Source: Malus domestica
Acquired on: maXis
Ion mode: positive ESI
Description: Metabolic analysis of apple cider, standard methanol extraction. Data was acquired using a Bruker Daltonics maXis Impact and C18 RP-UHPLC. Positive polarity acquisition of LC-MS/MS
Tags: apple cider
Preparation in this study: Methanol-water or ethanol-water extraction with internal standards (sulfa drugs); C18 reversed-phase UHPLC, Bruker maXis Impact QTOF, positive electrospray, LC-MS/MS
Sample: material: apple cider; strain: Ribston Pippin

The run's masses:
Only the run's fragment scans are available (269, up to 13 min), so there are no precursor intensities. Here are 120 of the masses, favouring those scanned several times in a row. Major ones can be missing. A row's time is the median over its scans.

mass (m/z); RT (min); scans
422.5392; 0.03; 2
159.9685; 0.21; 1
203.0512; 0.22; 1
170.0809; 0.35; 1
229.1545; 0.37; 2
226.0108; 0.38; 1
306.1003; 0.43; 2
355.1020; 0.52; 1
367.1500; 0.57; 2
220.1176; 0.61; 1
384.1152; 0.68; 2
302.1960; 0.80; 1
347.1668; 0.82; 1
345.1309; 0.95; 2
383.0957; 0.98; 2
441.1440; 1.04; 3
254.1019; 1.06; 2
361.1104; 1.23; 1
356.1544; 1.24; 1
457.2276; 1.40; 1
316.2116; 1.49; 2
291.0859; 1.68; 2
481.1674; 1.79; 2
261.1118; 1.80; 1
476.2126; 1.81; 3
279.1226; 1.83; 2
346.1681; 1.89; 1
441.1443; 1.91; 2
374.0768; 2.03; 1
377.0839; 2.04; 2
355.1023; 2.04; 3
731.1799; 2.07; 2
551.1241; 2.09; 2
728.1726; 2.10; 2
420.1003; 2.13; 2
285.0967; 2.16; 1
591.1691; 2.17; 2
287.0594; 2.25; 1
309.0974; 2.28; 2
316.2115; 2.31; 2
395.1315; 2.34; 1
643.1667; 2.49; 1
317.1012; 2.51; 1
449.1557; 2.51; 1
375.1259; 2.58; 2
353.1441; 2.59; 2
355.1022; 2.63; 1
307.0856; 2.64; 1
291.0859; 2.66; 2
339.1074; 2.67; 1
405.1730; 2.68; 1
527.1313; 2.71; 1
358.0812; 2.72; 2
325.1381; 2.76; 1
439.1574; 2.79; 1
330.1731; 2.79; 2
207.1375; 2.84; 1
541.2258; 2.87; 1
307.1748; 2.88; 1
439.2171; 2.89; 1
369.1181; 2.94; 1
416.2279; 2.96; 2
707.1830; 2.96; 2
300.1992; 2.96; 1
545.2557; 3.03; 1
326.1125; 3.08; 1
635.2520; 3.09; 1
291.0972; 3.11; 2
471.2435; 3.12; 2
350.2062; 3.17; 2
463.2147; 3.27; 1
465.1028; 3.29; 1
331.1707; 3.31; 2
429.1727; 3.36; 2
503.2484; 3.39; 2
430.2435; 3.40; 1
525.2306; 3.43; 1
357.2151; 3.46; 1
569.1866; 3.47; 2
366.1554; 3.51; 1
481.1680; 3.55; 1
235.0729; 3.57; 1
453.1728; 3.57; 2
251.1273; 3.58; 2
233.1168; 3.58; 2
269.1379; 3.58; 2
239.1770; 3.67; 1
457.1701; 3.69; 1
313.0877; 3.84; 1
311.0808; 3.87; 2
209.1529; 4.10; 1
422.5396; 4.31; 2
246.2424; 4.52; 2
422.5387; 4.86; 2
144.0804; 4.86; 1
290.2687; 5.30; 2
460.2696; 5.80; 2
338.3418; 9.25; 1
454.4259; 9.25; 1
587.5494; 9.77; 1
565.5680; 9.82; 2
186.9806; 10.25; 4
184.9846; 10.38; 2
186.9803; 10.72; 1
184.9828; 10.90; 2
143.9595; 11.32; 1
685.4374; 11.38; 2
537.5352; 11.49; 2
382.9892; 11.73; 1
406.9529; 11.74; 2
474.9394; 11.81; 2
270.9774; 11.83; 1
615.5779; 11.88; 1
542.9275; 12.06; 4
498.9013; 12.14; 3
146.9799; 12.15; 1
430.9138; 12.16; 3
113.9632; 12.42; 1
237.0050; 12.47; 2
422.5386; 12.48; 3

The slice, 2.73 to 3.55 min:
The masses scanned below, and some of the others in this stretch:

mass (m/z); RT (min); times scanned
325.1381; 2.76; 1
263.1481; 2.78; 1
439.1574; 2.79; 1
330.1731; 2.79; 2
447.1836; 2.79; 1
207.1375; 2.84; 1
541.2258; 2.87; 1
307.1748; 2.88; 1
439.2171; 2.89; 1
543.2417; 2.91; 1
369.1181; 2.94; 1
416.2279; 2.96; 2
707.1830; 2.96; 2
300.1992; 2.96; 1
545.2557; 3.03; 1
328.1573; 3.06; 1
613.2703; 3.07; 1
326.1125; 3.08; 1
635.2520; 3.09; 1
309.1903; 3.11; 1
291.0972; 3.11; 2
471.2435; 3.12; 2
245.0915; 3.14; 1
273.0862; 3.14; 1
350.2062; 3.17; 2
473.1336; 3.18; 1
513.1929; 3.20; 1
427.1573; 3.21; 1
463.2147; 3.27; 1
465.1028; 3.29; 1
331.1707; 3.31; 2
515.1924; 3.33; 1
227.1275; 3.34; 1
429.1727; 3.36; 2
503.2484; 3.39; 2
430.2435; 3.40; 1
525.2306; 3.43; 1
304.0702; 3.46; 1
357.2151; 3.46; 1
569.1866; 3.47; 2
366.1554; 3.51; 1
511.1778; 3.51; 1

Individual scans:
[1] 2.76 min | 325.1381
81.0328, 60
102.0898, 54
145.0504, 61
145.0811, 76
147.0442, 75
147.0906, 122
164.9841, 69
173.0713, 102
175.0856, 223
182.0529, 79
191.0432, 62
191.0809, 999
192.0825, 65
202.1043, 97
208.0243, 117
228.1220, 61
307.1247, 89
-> [M+H]+ of C15H20N2O6, probably Quinoxalinedione + 2Methyl +, Cc1cc2[nH]c(=O)c(=O)n(CC(O)C(O)C(O)CO)c2cc1C. Class: Diazanaphthalenes.
Structure candidates for C15H20N2O6 [M+H]+, most likely first: Quinoxalinedione + 2Methyl +, Cc1cc2[nH]c(=O)c(=O)n(CC(O)C(O)C(O)CO)c2cc1C (75%) | Cc1cc2[nH]c(=O)c(=O)[nH]c2c(CC(O)C(O)C(O)CO)c1C (5%) | not listed (20%)
Peak formulas, by exact mass: 81.0328: C5H5O+ | 147.0442: C9H7O2+ | 147.0906: C9H11N2+ | 173.0713: C10H9N2O+ | 175.0856: C10H11N2O+ | 191.0809: C10H11N2O2+ (*n1c(=O)c(=O)[nH]c2cc(C)c(C)cc21) | 208.0243: C9H6NO5+ | 228.1220: C11H18NO4+

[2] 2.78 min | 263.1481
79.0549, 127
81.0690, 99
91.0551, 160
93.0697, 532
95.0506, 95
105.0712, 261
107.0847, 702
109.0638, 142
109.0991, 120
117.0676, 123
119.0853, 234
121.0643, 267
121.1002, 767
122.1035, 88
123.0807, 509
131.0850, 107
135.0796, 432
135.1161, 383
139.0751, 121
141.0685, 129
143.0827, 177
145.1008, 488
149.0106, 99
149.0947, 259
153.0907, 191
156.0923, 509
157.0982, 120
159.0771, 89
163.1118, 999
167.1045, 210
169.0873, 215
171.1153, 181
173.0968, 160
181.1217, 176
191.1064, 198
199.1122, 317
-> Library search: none. Candidate ion formulas, none certain: C12H23O6+ 0.34. By mass alone: 163.1118 C11H15O+, 123.0807 C8H11O+, 119.0853 C9H11+, 93.0697 C7H9+, 81.0690 C6H9+.

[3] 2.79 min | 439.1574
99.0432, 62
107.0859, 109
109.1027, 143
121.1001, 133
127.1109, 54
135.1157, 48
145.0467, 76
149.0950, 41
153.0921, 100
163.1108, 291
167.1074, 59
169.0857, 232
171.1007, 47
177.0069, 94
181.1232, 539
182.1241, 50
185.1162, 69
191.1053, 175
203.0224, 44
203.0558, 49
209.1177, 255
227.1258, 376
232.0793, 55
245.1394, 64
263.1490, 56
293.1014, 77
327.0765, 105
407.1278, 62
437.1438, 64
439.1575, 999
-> Tentative composition C19H28NaO10+. Another ion of the same compound would help confirm this.

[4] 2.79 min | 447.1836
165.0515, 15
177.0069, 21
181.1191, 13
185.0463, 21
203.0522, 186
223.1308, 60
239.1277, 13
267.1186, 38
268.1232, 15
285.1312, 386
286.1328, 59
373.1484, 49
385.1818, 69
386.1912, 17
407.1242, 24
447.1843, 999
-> Likely formula C18H32O11 ([M+Na]+, ion C18H32NaO11+).
Peak formulas, by exact mass: 203.0522: C6H12NaO6+ | 223.1308: C11H20NaO3+ | 267.1186: C12H20NaO5+ | 373.1484: C17H25O9+ | 385.1818: C17H30NaO8+ | 447.1843: precursor

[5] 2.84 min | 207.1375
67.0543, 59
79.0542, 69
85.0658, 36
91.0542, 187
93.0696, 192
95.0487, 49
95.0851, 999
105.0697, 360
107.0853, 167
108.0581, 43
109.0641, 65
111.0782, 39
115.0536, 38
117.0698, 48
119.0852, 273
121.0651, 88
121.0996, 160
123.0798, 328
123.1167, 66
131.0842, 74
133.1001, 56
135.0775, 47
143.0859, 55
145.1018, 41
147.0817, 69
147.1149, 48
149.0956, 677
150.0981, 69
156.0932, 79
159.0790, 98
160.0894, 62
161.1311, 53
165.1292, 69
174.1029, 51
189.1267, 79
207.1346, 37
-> Likely formula C13H18O2 ([M+H]+, ion C13H19O2+).
Structure candidates for C13H18O2 [M+H]+, most likely first: 4-Oxo-b-ionone, CC(=O)C=CC1=C(C)C(=O)CCC1(C)C (6%) | 3,5,5-trimethyl-4-[(E)-3-oxobut-1-enyl]cyclohex-3-en-1-one, CC(=O)C=CC1=C(C)CC(=O)CC1(C)C (4%) | not listed (90%)
Peak formulas, by exact mass: 67.0543: C5H7+ | 79.0542: C6H7+ | 91.0542: C7H7+ | 93.0696: C7H9+ | 95.0487: C6H7O+ | 95.0851: C7H11+ | 105.0697: C8H9+ | 107.0853: C8H11+ | 109.0641: C7H9O+ | 117.0698: C9H9+ | 119.0852: C9H11+ | 121.0651: C8H9O+ | 123.0798: C8H11O+ | 123.1167: C9H15+ | 131.0842: C10H11+ | 133.1001: C10H13+ | 143.0859: C11H11+ | 149.0956: C10H13O+ | 159.0790: C11H11O+ | 161.1311: C12H17+ | 189.1267: C13H17O+

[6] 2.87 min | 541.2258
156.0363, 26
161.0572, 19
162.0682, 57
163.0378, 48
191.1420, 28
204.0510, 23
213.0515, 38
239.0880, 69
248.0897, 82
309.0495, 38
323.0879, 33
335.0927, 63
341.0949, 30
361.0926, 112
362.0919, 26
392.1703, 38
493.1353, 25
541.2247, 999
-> Tentative composition C24H38NaO12+. This scan alone may not settle the call.

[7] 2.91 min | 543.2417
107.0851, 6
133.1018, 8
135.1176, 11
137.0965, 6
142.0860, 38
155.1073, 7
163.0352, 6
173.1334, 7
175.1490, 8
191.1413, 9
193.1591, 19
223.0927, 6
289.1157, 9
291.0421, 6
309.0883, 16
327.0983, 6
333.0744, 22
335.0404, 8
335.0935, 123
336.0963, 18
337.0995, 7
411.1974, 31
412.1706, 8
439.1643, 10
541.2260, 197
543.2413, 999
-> Tentative composition C24H40NaO12+. Another ion of the same compound would help confirm this.

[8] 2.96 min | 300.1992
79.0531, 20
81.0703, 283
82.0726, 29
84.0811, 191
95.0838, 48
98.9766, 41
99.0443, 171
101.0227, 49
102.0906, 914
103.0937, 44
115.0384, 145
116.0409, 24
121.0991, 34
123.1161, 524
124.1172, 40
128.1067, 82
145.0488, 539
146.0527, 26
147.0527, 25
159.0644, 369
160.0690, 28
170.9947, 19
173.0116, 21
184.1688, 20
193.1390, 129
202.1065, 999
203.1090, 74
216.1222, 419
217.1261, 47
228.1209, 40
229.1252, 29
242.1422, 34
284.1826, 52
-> Probably not a sample metabolite as such: magnesium adduct ion, MgC12H31NO4Na+.

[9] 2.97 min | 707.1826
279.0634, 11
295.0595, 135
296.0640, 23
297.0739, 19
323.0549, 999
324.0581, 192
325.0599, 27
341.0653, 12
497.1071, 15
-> Tentative composition C32H35O18+.
Peak formulas, by exact mass: 295.0595: C17H11O5+ | 323.0549: C18H11O6+

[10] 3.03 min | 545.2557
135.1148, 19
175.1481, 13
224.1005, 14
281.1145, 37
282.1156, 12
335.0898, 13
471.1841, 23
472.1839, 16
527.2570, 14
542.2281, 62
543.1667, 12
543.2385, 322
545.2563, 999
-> Tentative composition C24H42NaO12+.

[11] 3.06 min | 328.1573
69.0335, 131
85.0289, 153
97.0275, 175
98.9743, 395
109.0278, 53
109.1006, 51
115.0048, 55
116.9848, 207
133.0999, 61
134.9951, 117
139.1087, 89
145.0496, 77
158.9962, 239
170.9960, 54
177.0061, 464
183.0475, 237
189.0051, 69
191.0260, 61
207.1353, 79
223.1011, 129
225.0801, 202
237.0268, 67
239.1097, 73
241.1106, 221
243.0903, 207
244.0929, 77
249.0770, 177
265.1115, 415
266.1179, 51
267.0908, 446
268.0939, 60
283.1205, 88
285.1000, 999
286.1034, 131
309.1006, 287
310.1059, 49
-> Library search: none. No formula scored well. By mass alone: 109.1006 C8H13+, 85.0289 C4H5O2+, 69.0335 C4H5O+.

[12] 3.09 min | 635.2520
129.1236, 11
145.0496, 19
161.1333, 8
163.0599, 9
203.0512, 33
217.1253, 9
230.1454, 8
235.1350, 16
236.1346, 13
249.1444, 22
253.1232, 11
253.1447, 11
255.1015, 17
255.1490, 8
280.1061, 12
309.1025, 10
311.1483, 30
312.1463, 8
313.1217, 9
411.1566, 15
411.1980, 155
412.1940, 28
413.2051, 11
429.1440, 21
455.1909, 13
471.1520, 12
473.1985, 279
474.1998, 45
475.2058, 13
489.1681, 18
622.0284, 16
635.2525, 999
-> Likely formula C26H44O16 ([M+Na]+, ion C26H44NaO16+).
Structure candidates for C26H44O16 [M+Na]+, most likely first: CC(CC=CCC(C)C(CC(=O)O)OC1OC(CO)C(O)C(O)C1O)C(CC(=O)O)OC1OC(CO)C(O)C(O)C1O (13%) | not listed (87%)
Peak formulas, by exact mass: 145.0496: C6H9O4+ | 203.0512: C6H12NaO6+ | 249.1444: C13H22NaO3+ | 255.1015: C16H15O3+ | 311.1483: C16H23O6+ | 411.1980: C19H32NaO8+ | 473.1985: C20H34NaO11+ | 635.2525: precursor

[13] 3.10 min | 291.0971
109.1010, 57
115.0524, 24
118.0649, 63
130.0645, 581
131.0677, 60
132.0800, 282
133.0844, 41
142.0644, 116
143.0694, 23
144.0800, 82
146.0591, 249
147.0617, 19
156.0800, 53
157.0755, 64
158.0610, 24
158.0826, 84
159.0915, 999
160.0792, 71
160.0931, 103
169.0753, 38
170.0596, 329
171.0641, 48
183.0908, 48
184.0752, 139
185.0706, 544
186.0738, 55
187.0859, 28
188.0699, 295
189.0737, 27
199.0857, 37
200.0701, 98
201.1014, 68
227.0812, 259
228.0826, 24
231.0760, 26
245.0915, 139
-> [M+H]+ of C14H14N2O5; best candidate, uncertain: Malonyltryptophan, O=C(O)CC(=O)NC(Cc1c[nH]c2ccccc12)C(=O)O. Class: Carboxylic acids and derivatives.
Structure candidates for C14H14N2O5 [M+H]+, most likely first: Malonyltryptophan, O=C(O)CC(=O)NC(Cc1c[nH]c2ccccc12)C(=O)O (67%) | not listed (33%)
Peak formulas, by exact mass: 118.0649: C8H8N+ | 130.0645: C9H8N+ | 132.0800: C9H10N+ | 142.0644: C10H8N+ | 144.0800: C10H10N+ | 146.0591: C9H8NO+ | 156.0800: C11H10N+ | 157.0755: C10H9N2+ | 159.0915: C10H11N2+ | 170.0596: C11H8NO+ | 183.0908: C12H11N2+ | 184.0752: C12H10NO+ | 185.0706: C11H9N2O+ | 188.0699: C11H10NO2+ | 200.0701: C12H10NO2+ | 201.1014: C12H13N2O+ | 227.0812: C13H11N2O2+ | 245.0915: C13H13N2O3+

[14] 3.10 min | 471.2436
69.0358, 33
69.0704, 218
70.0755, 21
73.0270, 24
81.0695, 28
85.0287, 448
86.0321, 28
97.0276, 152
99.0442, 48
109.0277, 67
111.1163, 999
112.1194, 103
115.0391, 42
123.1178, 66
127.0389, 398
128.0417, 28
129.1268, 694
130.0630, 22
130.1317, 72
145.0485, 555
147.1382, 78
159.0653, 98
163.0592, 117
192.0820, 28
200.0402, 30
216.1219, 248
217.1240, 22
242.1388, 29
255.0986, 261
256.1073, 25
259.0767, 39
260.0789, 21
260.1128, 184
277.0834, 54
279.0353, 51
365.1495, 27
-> Tentatively CC(C)CCC(O)CCOC1OC(CO)C(O)C(O)C1OC1OC(CO)C(O)C(O)C1O or a related isomer (C20H38O12, [M+H]+).
Peak formulas, by exact mass: 69.0704: C5H9+ | 85.0287: C4H5O2+ | 97.0276: C5H5O2+ | 99.0442: C5H7O2+ | 109.0277: C6H5O2+ | 111.1163: C8H15+ | 115.0391: C5H7O3+ | 127.0389: C6H7O3+ | 129.1268: C8H17O+ | 145.0485: C6H9O4+ | 147.1382: C8H19O2+ | 159.0653: C7H11O4+ | 163.0592: C6H11O5+

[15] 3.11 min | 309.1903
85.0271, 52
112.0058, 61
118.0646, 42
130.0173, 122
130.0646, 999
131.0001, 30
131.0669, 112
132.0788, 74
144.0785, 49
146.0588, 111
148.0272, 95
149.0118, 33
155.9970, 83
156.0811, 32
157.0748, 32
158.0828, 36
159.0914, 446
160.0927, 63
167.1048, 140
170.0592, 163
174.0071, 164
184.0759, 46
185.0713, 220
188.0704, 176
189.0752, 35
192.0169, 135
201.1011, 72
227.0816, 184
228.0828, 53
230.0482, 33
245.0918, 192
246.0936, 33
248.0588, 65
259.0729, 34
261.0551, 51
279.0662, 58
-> Composition C14H29O7+; not identified further. This scan alone may not settle the call. Much of the strong signal is not assigned to this ion.

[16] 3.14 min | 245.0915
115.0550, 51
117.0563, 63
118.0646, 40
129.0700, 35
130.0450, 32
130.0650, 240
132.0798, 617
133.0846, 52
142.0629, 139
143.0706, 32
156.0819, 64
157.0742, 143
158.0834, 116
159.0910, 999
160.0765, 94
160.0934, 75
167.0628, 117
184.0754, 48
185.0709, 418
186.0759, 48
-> Likely formula C13H12N2O3 ([M+H]+, ion C13H13N2O3+). Class: Indoles and derivatives.
Structure candidates for C13H12N2O3 [M+H]+, most likely first: O=C(O)CC(=O)NC=Cc1c[nH]c2ccccc12 (in silico) (5%) | 4-(1H-indol-3-yl)-2-oxopyrrolidine-3-carboxylic acid, O=C(O)C1C(=O)NCC1c1c[nH]c2ccccc12 (5%) | not listed (90%)
Peak formulas, by exact mass: 118.0646: C8H8N+ | 130.0650: C9H8N+ | 132.0798: C9H10N+ | 158.0834: C10H10N2+• | 159.0910: C10H11N2+ | 184.0754: C12H10NO+ | 185.0709: C11H9N2O+

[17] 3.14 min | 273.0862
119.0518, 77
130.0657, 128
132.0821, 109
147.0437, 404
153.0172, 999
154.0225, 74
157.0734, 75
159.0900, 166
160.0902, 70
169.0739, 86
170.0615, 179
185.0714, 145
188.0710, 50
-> Tentative composition C14H13N2O4+. Another ion of the same compound would help confirm this.
Peak formulas, by exact mass: 130.0657: C9H8N+ | 147.0437: C9H7O2+ | 153.0172: C7H5O4+ | 185.0714: C11H9N2O+ | 188.0710: C11H10NO2+

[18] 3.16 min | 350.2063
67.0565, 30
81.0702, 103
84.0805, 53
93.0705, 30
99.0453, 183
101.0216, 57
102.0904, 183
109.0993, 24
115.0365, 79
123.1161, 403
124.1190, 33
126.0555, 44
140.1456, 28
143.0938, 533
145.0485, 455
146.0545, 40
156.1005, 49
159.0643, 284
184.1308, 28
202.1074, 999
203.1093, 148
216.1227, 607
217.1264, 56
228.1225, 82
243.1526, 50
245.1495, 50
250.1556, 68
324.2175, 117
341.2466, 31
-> Likely formula C18H27N3O4 ([M+H]+, ion C18H28N3O4+). This scan alone may not settle the call.
Peak formulas, by exact mass: 81.0702: C6H9+ | 84.0805: C5H10N+ | 102.0904: C5H12NO+ | 123.1161: C9H15+ | 126.0555: C6H8NO2+ | 145.0485: C6H9O4+ | 156.1005: C8H14NO2+ | 159.0643: C7H11O4+ | 202.1074: C9H16NO4+ | 216.1227: C10H18NO4+ | 228.1225: C11H18NO4+ | 245.1495: C11H21N2O4+

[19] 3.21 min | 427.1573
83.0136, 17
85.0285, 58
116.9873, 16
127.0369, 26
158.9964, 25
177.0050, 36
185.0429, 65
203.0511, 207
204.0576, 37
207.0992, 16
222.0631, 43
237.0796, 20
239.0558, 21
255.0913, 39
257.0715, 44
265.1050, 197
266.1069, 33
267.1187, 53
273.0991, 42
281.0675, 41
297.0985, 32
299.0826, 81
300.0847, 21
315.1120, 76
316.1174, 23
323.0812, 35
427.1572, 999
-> Likely formula C18H28O10 ([M+Na]+, ion C18H28NaO10+).

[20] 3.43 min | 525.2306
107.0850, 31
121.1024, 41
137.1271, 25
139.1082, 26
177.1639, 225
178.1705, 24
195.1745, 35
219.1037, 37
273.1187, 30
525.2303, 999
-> Likely formula C24H38O11 ([M+Na]+, ion C24H38NaO11+). Another ion of the same compound would help confirm this.
Peak formulas, by exact mass: 107.0850: C8H11+ | 139.1082: C7H16NaO+ | 177.1639: C13H21+ | 195.1745: C13H23O+ | 525.2303: precursor

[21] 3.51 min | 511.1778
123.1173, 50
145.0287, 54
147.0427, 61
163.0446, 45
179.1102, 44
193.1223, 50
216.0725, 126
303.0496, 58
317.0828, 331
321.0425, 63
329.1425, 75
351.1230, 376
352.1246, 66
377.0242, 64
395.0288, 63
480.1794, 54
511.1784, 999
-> Likely formula C22H32O12 ([M+Na]+, ion C22H32NaO12+).
Peak formulas, by exact mass: 123.1173: C9H15+ | 145.0287: C9H5O2+ | 147.0427: C9H7O2+ | 193.1223: C12H17O2+ | 317.0828: C11H18NaO9+ | 321.0425: C9H14NaO11+ | 329.1425: C12H25O10+ | 351.1230: C21H19O5+ | 511.1784: precursor

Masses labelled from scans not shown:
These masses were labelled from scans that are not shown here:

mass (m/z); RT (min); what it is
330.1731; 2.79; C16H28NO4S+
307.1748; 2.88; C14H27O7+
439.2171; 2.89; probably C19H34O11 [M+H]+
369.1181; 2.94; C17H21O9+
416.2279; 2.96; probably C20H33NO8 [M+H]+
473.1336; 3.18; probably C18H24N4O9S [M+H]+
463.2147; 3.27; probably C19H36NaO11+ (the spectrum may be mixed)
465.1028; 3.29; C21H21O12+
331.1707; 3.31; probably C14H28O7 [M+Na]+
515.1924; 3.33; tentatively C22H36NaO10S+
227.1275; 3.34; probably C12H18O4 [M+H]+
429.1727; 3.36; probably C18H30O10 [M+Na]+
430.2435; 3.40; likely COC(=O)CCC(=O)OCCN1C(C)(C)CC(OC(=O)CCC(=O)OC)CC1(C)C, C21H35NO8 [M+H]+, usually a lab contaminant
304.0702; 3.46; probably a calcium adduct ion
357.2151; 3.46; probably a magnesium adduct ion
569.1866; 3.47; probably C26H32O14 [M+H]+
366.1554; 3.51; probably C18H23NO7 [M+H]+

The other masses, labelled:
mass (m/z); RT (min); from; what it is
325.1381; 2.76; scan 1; likely Quinoxalinedione + 2Methyl +, C15H20N2O6 [M+H]+
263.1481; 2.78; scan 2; unknown
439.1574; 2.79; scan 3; tentatively C19H28NaO10+
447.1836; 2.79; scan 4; probably C18H32O11 [M+Na]+
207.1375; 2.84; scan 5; probably C13H18O2 [M+H]+
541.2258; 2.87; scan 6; tentatively C24H38NaO12+
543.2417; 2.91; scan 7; tentatively C24H40NaO12+
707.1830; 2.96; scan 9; tentatively C32H35O18+
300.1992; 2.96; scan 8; probably a magnesium adduct ion
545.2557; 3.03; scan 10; tentatively C24H42NaO12+
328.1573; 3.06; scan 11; unknown
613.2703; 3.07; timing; probably [M+H]+ of the molecule that gives 635.2520 (C26H44O16)
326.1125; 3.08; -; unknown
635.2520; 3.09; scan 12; probably C26H44O16 [M+Na]+
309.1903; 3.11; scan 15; probably C14H29O7+ (the spectrum may be mixed)
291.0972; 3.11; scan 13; tentatively Malonyltryptophan, C14H14N2O5 [M+H]+
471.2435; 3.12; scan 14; tentatively CC(C)CCC(O)CCOC1OC(CO)C(O)C(O)C1OC1OC(CO)C(O)C(O)C1O or an isomer, C20H38O12 [M+H]+
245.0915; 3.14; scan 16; probably C13H12N2O3 [M+H]+
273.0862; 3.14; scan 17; tentatively C14H13N2O4+
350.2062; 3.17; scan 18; probably C18H27N3O4 [M+H]+
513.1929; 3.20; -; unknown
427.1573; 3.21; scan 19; probably C18H28O10 [M+Na]+
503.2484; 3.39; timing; probably [M+H]+ of the molecule that gives 525.2306 (C24H38O11)
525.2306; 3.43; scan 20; probably C24H38O11 [M+Na]+
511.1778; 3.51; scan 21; probably C22H32O12 [M+Na]+

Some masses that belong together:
- At 3.09 min, 2 masses probably come from one molecule, C26H44O16: 635.2520 [M+Na]+ and 613.2703 [M+H]+.
- At 3.43 min, 2 masses probably come from one molecule, C24H38O11: 525.2306 [M+Na]+ and 503.2484 [M+H]+.